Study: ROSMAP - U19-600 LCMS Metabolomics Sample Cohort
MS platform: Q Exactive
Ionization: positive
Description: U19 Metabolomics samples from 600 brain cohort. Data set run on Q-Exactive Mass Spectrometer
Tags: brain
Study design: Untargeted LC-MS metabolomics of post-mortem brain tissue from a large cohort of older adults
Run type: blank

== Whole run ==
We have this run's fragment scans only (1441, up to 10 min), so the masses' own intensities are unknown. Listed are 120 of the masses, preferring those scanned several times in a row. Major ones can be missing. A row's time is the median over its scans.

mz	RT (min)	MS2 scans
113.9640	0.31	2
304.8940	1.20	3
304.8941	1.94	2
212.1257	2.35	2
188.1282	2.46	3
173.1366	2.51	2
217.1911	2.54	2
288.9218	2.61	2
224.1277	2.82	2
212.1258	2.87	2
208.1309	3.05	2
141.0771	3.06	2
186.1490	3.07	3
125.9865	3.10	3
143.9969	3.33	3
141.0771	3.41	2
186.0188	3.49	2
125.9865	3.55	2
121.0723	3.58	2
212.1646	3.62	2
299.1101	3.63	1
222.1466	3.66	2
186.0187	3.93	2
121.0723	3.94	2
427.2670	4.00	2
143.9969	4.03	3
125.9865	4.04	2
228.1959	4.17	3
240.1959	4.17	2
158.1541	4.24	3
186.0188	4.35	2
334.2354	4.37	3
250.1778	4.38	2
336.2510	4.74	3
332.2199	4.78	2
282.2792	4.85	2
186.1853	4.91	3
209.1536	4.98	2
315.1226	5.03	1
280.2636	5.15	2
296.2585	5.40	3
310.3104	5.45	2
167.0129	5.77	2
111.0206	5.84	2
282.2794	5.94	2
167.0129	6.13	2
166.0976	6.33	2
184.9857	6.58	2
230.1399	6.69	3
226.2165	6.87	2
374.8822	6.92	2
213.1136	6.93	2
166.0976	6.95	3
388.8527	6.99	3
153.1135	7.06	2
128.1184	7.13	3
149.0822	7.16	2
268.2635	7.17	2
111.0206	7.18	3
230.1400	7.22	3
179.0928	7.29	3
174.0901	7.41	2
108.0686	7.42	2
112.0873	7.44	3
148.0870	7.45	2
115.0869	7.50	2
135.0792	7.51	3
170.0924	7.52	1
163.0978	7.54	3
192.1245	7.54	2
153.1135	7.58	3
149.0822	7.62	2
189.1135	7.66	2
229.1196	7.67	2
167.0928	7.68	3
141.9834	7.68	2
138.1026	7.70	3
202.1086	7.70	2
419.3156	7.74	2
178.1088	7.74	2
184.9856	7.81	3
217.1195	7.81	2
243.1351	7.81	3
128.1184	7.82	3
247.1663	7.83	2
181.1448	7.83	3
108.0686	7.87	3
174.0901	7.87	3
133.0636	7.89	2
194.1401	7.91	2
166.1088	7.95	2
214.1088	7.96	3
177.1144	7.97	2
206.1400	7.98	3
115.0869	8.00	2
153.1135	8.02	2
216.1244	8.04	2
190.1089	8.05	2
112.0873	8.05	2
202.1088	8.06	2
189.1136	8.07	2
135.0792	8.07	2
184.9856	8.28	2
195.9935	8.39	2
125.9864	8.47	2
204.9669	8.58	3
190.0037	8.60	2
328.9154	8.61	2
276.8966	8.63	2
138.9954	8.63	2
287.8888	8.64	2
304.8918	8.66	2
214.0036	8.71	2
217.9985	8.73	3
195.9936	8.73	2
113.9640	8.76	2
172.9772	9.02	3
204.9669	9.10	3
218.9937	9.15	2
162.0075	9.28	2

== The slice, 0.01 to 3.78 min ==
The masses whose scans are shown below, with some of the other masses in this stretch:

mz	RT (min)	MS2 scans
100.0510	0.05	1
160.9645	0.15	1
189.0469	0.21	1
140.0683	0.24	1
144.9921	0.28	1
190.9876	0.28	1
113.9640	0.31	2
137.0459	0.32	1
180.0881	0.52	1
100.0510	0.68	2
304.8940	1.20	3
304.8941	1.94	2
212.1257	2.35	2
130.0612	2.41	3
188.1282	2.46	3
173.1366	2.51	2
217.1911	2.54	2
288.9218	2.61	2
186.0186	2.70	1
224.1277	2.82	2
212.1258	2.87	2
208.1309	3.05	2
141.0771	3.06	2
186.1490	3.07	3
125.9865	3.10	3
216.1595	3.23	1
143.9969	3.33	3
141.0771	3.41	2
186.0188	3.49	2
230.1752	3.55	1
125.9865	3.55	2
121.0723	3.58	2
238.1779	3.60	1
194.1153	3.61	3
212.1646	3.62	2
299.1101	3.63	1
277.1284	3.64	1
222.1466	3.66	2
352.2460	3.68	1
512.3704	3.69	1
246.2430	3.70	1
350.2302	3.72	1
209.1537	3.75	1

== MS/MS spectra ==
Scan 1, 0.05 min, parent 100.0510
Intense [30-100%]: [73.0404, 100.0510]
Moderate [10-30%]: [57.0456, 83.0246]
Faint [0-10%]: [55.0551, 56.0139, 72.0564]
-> C3H6N3O+; most likely C3H5N3O as [M+H]+. No structure assigned.
Possible structures for C3H5N3O [M+H]+ (probability): cyanomethylurea, N#CCNC(N)=O (0.16); 5-amino-1H-imidazol-4-ol, Nc1[nH]cnc1O (0.07); N=C1OC(=N)C1N (in silico) (0.06); 4-amino-1,3-dihydroimidazol-2-one, Nc1c[nH]c(=O)[nH]1 (0.05); 2,5-dihydro-1H-1,3,5-triazin-6-one, O=C1NC=NCN1 (0.05); something else (0.61)
Peak assignments: 100.0510 C3H6N3O+ (precursor); 83.0246 C3H3N2O+ (NH3 lost); 73.0404 C2H5N2O+ (HCN lost); 57.0456 C2H5N2+ (HNCO lost); 56.0139 C2H2NO+ (CH4N2 lost)

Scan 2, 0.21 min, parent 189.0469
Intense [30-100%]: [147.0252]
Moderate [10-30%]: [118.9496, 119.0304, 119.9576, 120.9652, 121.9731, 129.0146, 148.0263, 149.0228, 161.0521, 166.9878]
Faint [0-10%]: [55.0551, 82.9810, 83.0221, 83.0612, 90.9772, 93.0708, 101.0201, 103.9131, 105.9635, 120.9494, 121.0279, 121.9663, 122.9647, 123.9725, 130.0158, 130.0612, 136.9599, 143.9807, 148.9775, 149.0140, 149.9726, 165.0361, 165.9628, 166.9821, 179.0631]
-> Precursor loses CO to 161.0521. Fragments with one fitting formula: 83.0612 C4H7N2+.

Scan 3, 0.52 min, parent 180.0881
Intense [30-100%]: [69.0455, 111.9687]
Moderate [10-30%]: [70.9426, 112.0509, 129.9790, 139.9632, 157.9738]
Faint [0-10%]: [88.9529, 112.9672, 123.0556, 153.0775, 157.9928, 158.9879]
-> Fragments with one fitting formula: 123.0556 C6H7N2O+, 112.0509 C4H6N3O+, 69.0455 C3H5N2+.

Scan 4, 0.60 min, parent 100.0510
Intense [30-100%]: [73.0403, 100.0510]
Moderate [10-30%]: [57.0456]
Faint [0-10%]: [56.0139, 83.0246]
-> C3H6N3O+; most likely C3H5N3O as [M+H]+. No structure assigned.
Possible structures for C3H5N3O [M+H]+ (probability): cyanomethylurea, N#CCNC(N)=O (0.16); 5-amino-1H-imidazol-4-ol, Nc1[nH]cnc1O (0.07); N=C1OC(=N)C1N (in silico) (0.06); 4-amino-1,3-dihydroimidazol-2-one, Nc1c[nH]c(=O)[nH]1 (0.05); 2,5-dihydro-1H-1,3,5-triazin-6-one, O=C1NC=NCN1 (0.05); something else (0.61)
Peak assignments: 100.0510 C3H6N3O+ (precursor); 83.0246 C3H3N2O+ (NH3 lost); 73.0403 C2H5N2O+ (HCN lost); 57.0456 C2H5N2+ (HNCO lost); 56.0139 C2H2NO+ (CH4N2 lost)

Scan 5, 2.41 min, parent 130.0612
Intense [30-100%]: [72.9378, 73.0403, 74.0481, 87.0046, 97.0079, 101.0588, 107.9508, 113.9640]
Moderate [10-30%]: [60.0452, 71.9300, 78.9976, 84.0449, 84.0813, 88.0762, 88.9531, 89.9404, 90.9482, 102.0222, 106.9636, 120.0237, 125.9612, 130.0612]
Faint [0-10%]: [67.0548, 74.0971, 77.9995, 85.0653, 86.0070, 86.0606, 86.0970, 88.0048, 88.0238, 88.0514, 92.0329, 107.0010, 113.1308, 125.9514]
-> Fragments with one fitting formula: 86.0606 C4H8NO+, 85.0653 C5H9O+, 84.0449 C4H6NO+, 73.0403 C2H5N2O+, 67.0548 C5H7+, 60.0452 C2H6NO+.

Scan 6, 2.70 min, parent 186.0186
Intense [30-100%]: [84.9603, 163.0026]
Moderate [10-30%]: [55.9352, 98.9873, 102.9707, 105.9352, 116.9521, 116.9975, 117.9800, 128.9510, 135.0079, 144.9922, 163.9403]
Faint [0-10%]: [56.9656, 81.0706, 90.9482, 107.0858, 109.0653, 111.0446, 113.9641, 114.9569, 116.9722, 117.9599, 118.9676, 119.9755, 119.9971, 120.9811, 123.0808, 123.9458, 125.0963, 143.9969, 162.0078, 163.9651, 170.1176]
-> Reads as inorganic or metal-containing ion. A better scan would help confirm this.

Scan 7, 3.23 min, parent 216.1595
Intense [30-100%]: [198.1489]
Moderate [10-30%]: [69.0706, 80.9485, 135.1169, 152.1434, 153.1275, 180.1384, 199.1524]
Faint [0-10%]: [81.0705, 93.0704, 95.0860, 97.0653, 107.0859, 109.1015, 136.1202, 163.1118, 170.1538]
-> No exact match. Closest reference: a known compound, CCCC(C)CC(CN)CC(=O)O ([M+H]+ 188.1645), shifted by +27.9949 (+CO). So [M+H]+ of C11H21NO3. Treat the relationship as a lead only.
Peak assignments: 198.1489 C11H20NO2+ (H2O lost); 180.1384 C11H18NO+ (2 H2O lost); 170.1538 C10H20NO+ (CH2O2 lost); 163.1118 C11H15O+ (2 H2O + NH3 lost); 153.1275 C10H17O+ (CH5NO2 lost); 152.1434 C10H18N+ (CH2O2 + H2O lost); 135.1169 C10H15+; 109.1015 C8H13+; 107.0859 C8H11+; 97.0653 C6H9O+; 95.0860 C7H11+; 93.0704 C7H9+; 81.0705 C6H9+; 69.0706 C5H9+

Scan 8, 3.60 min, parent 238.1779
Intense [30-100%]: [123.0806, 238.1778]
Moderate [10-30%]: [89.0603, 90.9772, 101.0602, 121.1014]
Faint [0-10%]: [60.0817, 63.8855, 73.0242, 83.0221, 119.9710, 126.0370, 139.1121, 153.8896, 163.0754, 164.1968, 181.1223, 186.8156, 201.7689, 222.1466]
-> Composition C12H25NNaO2+; not identified further. This ion alone may not settle the call.
Peak assignments: 238.1778 C12H25NNaO2+ (precursor); 222.1466 C11H21NNaO2+ (CH4 lost); 139.1121 C9H15O+; 123.0806 C8H11O+; 121.1014 C9H13+; 101.0602 C5H9O2+; 60.0817 C3H10N+

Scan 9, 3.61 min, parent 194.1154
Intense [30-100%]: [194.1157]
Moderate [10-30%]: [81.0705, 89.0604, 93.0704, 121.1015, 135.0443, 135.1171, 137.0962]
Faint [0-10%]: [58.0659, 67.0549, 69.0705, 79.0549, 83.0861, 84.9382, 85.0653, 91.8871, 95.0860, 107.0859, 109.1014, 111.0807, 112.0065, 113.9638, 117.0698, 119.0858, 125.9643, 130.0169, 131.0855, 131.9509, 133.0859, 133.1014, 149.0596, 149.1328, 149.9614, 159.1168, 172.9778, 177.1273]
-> Composition C9H17NNaO2+; not identified further. This ion alone may not settle the call.
Peak assignments: 194.1157 C9H17NNaO2+ (precursor); 137.0962 C9H13O+; 121.1015 C9H13+; 119.0858 C9H11+; 117.0698 C9H9+; 111.0807 C7H11O+ (C2H6NNaO lost); 109.1014 C8H13+ (CH4NNaO2 lost); 107.0859 C8H11+; 95.0860 C7H11+ (C2H6NNaO2 lost); 93.0704 C7H9+; 85.0653 C5H9O+; 83.0861 C6H11+; 81.0705 C6H9+; 79.0549 C6H7+; 69.0705 C5H9+; 67.0549 C5H7+; 58.0659 C3H8N+

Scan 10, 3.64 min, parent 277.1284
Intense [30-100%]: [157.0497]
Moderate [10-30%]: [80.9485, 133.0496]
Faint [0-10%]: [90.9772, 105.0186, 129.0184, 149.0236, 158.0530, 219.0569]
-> Likely Triethyl citrate, CCOC(=O)CC(O)(CC(=O)OCC)C(=O)OCC (C12H20O7, [M+H]+). Likely class: Carboxylic acids and derivatives.
Possible structures for C12H20O7 [M+H]+ (probability): Triethyl citrate, CCOC(=O)CC(O)(CC(=O)OCC)C(=O)OCC (0.85); something else (0.15)
Peak assignments: 157.0497 C7H9O4+; 149.0236 C8H5O3+; 133.0496 C5H9O4+; 129.0184 C5H5O4+; 105.0186 C3H5O4+

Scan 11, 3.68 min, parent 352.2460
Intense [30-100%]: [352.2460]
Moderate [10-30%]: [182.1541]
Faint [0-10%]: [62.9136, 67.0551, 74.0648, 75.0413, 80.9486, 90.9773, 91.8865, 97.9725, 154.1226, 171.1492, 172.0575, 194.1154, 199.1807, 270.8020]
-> Tentative composition C18H35NNaO4+. This ion alone may not settle the call.
Peak assignments: 352.2460 C18H35NNaO4+ (precursor); 194.1154 C9H17NNaO2+; 182.1541 C11H20NO+; 154.1226 C9H16NO+; 67.0551 C5H7+

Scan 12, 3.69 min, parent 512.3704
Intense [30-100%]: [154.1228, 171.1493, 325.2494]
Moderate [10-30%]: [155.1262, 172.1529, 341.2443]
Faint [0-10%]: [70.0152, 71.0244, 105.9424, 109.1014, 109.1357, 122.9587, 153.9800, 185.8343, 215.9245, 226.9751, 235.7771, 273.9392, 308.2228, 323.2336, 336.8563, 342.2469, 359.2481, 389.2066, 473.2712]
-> Fragments with one fitting formula: 109.1014 C8H13+. Ranked ion formulas (unconfirmed): C27H50N3O6+ 0.14.

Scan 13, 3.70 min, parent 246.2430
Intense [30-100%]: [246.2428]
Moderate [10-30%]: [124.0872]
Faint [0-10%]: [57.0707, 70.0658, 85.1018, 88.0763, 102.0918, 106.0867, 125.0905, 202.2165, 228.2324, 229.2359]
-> Composition C14H32NO2+; not identified further. Likely class: Fatty Acyls.
Peak assignments: 246.2428 C14H32NO2+ (precursor); 228.2324 C14H30NO+ (H2O lost); 202.2165 C12H28NO+ (C2H4O lost); 85.1018 C6H13+; 57.0707 C4H9+

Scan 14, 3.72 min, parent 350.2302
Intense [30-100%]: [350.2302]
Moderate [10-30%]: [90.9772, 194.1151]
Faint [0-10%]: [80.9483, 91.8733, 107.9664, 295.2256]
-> Tentative composition C18H33NNaO4+. A better scan would help confirm this.

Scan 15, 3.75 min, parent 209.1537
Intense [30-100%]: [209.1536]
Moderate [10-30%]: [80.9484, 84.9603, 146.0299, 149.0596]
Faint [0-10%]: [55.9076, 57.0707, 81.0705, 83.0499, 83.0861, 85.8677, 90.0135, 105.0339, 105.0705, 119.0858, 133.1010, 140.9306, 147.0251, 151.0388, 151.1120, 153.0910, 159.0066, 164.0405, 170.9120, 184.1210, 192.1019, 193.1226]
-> Tentative composition C13H21O2+.

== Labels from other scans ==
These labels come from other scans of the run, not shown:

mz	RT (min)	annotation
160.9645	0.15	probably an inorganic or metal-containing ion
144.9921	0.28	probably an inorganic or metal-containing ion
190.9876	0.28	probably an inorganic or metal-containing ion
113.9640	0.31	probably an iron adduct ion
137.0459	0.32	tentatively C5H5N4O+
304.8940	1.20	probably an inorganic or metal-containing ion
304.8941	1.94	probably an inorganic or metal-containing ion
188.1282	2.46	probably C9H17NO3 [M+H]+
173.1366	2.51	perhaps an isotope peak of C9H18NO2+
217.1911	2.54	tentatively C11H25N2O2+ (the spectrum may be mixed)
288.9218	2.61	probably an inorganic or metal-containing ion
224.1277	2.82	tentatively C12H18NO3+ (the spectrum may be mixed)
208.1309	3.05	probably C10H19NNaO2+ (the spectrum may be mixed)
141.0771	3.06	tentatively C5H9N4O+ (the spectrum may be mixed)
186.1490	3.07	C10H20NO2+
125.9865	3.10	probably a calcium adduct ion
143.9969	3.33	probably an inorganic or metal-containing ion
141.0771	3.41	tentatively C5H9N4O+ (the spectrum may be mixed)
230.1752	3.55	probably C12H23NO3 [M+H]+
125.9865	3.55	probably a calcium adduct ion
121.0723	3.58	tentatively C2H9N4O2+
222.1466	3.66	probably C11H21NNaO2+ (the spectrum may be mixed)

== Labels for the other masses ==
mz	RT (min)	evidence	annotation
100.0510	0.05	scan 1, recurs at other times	probably C3H5N3O [M+H]+ (perhaps background, or a peak's tail)
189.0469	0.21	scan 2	not assigned
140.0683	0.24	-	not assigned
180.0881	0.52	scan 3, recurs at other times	not assigned (perhaps background, or a peak's tail)
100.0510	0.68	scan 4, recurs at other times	probably C3H5N3O [M+H]+ (perhaps background, or a peak's tail)
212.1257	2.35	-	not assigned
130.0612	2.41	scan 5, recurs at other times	not assigned (perhaps background, or a peak's tail)
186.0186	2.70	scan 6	probably an inorganic or metal-containing ion
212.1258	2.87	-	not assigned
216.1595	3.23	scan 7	probably C11H21NO3 [M+H]+
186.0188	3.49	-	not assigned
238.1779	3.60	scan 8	probably C12H25NNaO2+
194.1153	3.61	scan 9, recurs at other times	probably C9H17NNaO2+ (perhaps background, or a peak's tail)
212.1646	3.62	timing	probably [M+H-H2O]+ of the molecule that gives 230.1752 (C12H23NO3)
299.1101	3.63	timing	probably [M+Na]+ of the molecule that gives 277.1284 (likely Triethyl citrate), usually a lab contaminant
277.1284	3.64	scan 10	likely Triethyl citrate, C12H20O7 [M+H]+, usually a lab contaminant
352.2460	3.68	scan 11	tentatively C18H35NNaO4+
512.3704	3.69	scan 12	not assigned
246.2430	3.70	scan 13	C14H32NO2+
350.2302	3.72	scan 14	tentatively C18H33NNaO4+
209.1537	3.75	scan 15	tentatively C13H21O2+

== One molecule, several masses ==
- At 3.55 min, 2 masses probably come from one molecule, C12H23NO3: 230.1752 [M+H]+ and 212.1646 [M+H-H2O]+.
- At 3.64 min, 2 masses probably come from one molecule, likely Triethyl citrate (C12H20O7), usually a lab contaminant: 277.1284 [M+H]+ and 299.1101 [M+Na]+.